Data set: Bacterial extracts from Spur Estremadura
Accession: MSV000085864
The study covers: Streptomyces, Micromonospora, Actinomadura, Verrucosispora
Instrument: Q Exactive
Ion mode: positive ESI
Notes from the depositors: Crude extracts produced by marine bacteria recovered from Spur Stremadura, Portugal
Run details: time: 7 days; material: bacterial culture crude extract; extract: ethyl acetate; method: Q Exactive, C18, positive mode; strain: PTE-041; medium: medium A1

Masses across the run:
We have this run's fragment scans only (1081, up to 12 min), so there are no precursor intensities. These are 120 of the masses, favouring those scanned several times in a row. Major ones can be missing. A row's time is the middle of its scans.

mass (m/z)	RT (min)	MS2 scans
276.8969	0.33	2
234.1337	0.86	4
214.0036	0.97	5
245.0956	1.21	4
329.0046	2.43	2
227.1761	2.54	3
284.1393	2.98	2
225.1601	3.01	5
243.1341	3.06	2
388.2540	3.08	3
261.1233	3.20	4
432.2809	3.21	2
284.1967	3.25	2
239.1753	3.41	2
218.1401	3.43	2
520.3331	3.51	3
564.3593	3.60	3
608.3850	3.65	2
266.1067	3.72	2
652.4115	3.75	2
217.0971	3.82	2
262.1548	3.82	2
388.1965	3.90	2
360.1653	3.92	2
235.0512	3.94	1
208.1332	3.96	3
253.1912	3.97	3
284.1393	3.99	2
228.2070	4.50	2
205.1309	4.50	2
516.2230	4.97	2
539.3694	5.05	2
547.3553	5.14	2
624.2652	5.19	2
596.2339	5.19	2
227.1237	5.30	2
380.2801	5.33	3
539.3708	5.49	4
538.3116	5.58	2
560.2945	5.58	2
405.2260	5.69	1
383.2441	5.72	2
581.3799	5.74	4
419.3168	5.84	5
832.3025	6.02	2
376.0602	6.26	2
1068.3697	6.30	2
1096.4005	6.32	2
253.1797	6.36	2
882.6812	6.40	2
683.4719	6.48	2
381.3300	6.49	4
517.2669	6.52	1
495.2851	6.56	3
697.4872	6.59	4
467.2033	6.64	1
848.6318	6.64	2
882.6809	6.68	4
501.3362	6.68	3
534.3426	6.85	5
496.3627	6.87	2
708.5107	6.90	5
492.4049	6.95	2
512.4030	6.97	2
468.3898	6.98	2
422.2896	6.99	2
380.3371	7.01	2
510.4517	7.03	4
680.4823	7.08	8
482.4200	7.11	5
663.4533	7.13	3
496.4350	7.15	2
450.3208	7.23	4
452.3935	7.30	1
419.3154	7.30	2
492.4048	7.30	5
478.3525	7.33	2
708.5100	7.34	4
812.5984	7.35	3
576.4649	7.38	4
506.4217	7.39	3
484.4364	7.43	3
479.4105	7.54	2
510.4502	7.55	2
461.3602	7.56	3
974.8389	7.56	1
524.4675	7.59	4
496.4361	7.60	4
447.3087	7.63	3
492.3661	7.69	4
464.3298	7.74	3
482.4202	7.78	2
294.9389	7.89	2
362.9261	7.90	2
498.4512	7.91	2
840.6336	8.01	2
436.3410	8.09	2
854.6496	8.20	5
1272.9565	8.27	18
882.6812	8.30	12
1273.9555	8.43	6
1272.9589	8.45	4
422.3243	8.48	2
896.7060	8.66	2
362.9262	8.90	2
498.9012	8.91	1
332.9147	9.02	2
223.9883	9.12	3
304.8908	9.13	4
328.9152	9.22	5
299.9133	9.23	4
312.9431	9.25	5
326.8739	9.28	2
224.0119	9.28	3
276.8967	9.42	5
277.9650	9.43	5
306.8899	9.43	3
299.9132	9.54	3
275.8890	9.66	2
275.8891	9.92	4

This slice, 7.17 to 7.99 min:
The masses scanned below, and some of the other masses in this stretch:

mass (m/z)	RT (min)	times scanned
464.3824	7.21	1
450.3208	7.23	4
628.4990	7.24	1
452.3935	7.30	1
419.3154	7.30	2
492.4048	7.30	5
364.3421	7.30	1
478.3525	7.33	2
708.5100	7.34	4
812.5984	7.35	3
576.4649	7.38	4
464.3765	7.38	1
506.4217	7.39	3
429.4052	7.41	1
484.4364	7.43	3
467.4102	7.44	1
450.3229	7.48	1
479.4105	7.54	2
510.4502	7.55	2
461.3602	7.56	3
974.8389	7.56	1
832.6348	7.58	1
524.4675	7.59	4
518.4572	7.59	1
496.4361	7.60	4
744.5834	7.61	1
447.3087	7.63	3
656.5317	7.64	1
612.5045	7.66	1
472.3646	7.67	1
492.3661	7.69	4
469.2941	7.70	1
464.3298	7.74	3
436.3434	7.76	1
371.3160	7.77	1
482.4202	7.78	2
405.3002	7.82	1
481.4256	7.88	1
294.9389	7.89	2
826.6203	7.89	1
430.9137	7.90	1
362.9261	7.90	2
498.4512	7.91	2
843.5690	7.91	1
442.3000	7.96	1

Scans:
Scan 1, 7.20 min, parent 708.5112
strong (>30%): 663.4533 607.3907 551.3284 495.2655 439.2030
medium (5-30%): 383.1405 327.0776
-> Precursor loses C2H7N to 663.4533. Formula candidates: C44H71NO4P+, score 0.08.

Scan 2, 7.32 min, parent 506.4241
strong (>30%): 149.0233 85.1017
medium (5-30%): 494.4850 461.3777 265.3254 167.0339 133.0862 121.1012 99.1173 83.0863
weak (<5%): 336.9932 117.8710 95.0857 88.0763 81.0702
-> Low-mass fragments fit 133.0862 C6H13O3+, 121.1012 C9H13+, 99.1173 C7H15+, 85.1017 C6H13+, 83.0863 C6H11+. Formula candidates: C28H60NO4S+, score 0.25.

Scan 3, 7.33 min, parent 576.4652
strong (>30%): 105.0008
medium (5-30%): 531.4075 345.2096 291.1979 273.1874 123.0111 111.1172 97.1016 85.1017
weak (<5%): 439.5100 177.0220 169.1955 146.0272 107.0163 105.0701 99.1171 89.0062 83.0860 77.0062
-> Assigned product ions: 531.4075 C30H59O5S+, 105.0008 C3H5O2S+, 85.1017 C6H13+. Likely formula C32H62O5S ([M+NH4]+, ion C32H66NO5S+). Class: Carboxylic acids and derivatives.

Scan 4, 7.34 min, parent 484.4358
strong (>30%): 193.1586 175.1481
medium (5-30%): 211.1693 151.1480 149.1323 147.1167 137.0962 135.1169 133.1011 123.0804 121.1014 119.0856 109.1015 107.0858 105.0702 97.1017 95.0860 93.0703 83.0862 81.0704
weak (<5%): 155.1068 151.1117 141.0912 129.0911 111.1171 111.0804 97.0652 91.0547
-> Assigned ions: 193.1586 C13H21O+, 175.1481 C13H19+, 151.1480 C11H19+, 133.1011 C10H13+, 119.0856 C9H11+, 95.0860 C7H11+. Ion formula C29H58NO4+; adduct and structure open.

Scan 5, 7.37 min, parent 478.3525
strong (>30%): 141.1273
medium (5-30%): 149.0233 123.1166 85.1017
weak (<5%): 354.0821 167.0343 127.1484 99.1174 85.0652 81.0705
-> Best ion formula, uncertain: C28H48NO5+.

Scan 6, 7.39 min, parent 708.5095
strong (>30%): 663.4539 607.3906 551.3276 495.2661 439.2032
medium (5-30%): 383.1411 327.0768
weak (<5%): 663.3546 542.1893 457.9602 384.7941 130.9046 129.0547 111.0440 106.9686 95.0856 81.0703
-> Precursor loses C2H7N to 663.4539. Formula candidates: C37H76NO7P2+, score 0.59. Top candidate: [M+H]+ of C37H75NO7P2.

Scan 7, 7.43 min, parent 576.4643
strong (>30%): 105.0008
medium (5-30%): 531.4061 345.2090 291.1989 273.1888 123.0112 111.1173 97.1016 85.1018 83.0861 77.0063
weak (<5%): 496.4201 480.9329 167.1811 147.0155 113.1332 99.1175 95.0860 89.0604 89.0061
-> Likely formula C32H62O5S ([M+NH4]+, ion C32H66NO5S+). Class: Carboxylic acids and derivatives.

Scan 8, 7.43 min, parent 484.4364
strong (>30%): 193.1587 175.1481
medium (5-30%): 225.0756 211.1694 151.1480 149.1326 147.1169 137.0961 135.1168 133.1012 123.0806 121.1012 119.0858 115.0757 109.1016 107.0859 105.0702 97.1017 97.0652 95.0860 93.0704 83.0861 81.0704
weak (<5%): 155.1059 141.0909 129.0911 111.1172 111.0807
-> Ion formula C29H58NO4+; adduct and structure open.

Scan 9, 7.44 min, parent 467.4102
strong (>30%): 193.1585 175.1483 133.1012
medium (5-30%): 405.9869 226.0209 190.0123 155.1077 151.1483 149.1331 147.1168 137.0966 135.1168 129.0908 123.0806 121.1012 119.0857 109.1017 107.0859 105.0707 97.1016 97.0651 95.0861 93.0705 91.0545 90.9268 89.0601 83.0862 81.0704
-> Ion formula C29H55O4+; adduct and structure open. Another ion of the same compound would help confirm this.

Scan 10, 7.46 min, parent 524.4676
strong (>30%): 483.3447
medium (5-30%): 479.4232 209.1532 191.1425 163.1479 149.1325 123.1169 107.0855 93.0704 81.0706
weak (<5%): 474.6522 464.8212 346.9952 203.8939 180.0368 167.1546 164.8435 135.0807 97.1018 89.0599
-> Low-mass fragments fit 163.1479 C12H19+, 149.1325 C11H17+, 123.1169 C9H15+, 107.0855 C8H11+, 81.0706 C6H9+.

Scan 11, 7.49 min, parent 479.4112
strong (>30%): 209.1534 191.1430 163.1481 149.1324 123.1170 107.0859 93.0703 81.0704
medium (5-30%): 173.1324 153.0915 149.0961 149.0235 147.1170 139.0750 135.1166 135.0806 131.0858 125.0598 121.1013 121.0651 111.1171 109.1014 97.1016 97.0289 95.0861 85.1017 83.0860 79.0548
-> Best ion formula, uncertain: C30H55O4+. Another ion of the same compound would help confirm this.

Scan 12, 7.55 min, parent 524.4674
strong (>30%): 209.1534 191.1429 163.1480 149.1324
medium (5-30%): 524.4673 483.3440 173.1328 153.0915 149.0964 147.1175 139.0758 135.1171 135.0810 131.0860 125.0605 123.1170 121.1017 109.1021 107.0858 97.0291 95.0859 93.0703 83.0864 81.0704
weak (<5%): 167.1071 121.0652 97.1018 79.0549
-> Level 4: C32H62NO4+.

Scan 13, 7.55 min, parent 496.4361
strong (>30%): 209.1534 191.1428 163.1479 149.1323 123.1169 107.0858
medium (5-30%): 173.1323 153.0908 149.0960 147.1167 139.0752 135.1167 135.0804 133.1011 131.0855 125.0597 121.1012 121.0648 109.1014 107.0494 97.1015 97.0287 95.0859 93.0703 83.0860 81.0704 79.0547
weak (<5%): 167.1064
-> Ion formula C30H58NO4+; adduct and structure open.

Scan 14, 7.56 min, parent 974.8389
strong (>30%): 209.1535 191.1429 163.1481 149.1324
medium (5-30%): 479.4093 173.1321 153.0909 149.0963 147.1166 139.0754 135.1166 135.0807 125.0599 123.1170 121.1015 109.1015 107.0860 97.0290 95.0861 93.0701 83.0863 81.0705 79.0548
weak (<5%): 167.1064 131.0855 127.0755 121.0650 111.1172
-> [M+NH4]+ of C60H108O8; a weak lead is CCCCCCCCC=CCCCCCCCC(=O)OC(CO)C1OCC(OC(=O)CCCCCCCC=CCCCCCCCC)C1OC(=O)CCCCCCCC=CCCCCCCCC or something close to it.

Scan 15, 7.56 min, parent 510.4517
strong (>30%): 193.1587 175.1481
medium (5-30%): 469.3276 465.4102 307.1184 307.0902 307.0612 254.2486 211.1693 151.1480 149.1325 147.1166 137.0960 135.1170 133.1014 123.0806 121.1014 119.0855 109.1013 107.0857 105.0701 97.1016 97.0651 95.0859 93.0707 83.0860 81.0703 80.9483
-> Low-mass fragments fit 151.1480 C11H19+, 135.1170 C10H15+, 133.1014 C10H13+, 119.0855 C9H11+, 95.0859 C7H11+. Formula candidates: C31H60NO4+, score 0.89.

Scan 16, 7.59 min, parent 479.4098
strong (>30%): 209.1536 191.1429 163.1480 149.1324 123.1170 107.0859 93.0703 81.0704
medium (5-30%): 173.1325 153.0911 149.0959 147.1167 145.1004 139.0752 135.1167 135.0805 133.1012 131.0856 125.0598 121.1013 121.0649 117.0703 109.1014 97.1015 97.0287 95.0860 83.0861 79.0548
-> Best ion formula, uncertain: C30H55O4+. Another ion of the same compound would help confirm this.

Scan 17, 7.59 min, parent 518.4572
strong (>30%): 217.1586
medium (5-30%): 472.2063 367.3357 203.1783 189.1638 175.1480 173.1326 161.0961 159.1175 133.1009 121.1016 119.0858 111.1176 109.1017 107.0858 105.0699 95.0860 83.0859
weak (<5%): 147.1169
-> Low-mass fragments fit 173.1326 C13H17+, 133.1009 C10H13+, 119.0858 C9H11+, 109.1017 C8H13+, 105.0699 C8H9+. Formula candidates: C33H60NO3+, score 0.89. Top candidate: [M+H]+ of C33H59NO3.

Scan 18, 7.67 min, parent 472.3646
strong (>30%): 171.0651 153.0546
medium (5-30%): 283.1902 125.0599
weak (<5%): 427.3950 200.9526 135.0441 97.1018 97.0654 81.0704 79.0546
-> Likely formula C26H46O6 ([M+NH4]+, ion C26H50NO6+).

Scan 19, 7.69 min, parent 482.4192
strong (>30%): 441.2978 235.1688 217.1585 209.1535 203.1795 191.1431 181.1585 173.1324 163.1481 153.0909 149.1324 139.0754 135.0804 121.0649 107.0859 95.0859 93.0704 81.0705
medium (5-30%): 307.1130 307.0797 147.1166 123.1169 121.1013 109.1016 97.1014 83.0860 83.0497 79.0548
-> Fragments: 209.1535 C13H21O2+, 191.1431 C13H19O+, 149.1324 C11H17+, 121.0649 C8H9O+, 95.0859 C7H11+, 93.0704 C7H9+. Likely formula C29H52O4 ([M+NH4]+, ion C29H56NO4+). Class: Fatty Acyls.

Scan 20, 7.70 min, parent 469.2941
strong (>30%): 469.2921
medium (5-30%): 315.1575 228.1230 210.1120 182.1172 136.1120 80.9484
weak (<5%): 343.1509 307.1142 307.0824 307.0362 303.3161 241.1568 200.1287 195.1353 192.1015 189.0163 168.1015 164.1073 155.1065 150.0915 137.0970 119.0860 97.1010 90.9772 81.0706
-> Ion formula C27H42NaO5+; adduct and structure open. Another ion of the same compound would help confirm this.

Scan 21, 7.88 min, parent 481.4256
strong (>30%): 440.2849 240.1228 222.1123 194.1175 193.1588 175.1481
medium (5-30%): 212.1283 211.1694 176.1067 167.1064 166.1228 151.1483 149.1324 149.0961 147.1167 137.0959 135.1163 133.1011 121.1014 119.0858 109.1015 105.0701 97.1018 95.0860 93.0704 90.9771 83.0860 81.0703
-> Ion formula C30H57O4+; adduct and structure open. Another ion of the same compound would help confirm this.

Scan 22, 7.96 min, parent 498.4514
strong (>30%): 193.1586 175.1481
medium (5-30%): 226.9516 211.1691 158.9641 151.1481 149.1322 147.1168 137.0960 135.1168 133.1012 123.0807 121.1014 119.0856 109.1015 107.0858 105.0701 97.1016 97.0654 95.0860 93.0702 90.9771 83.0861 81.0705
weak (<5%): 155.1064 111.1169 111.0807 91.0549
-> Ion formula C30H60NO4+; adduct and structure open.

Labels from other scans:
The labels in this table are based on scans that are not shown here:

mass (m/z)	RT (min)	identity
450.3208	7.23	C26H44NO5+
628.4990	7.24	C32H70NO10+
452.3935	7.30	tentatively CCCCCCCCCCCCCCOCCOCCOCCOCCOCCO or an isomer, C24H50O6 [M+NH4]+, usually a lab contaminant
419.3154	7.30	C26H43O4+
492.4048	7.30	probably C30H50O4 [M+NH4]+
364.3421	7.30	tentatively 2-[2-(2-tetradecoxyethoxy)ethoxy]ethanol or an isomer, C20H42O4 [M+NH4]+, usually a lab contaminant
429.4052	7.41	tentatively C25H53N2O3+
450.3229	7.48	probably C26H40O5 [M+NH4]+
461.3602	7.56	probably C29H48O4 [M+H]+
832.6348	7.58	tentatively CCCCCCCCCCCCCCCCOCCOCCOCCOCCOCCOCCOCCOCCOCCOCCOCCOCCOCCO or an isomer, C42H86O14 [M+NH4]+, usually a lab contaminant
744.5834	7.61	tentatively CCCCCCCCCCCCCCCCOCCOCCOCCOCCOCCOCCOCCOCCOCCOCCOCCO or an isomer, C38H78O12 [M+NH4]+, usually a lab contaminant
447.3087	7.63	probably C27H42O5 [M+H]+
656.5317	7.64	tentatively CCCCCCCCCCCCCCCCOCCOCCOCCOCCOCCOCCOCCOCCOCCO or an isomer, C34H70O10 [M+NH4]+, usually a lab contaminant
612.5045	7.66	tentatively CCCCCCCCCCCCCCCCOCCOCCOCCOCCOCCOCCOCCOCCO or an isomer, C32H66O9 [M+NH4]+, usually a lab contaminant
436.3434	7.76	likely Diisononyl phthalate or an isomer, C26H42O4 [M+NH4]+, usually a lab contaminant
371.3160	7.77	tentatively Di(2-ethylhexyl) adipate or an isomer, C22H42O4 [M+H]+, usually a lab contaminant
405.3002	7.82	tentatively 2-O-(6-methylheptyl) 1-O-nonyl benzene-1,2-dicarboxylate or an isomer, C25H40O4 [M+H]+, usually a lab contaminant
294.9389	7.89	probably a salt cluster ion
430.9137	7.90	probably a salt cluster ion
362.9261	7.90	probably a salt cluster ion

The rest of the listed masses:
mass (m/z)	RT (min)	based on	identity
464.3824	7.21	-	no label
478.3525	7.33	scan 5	tentatively C28H48NO5+
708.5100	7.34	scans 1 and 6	no label
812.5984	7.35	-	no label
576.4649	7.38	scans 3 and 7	probably C32H62O5S [M+NH4]+
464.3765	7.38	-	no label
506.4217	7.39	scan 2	no label
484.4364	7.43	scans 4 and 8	C29H58NO4+
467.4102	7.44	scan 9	probably C29H55O4+
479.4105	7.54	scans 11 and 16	tentatively C30H55O4+
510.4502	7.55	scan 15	no label
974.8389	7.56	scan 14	tentatively CCCCCCCCC=CCCCCCCCC(=O)OC(CO)C1OCC(OC(=O)CCCCCCCC=CCCCCCCCC)C1OC(=O)CCCCCCCC=CCCCCCCCC or an isomer, C60H108O8 [M+NH4]+
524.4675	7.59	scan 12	C32H62NO4+
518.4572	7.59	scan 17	no label
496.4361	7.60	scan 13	C30H58NO4+
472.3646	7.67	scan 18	probably C26H46O6 [M+NH4]+
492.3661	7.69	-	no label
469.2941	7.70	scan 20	probably C27H42NaO5+
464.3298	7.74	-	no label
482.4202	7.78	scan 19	probably C29H52O4 [M+NH4]+
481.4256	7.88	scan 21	probably C30H57O4+
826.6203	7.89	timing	probably [2M+NH4]+ of the molecule that gives 405.3002 (C25H40O4), usually a lab contaminant
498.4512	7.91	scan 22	C30H60NO4+
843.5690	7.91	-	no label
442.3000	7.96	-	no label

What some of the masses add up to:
- At 7.82 min, 2 masses probably come from one molecule, tentatively 2-O-(6-methylheptyl) 1-O-nonyl benzene-1,2-dicarboxylate or an isomer (C25H40O4), usually a lab contaminant: 405.3002 [M+H]+ and 826.6203 [2M+NH4]+.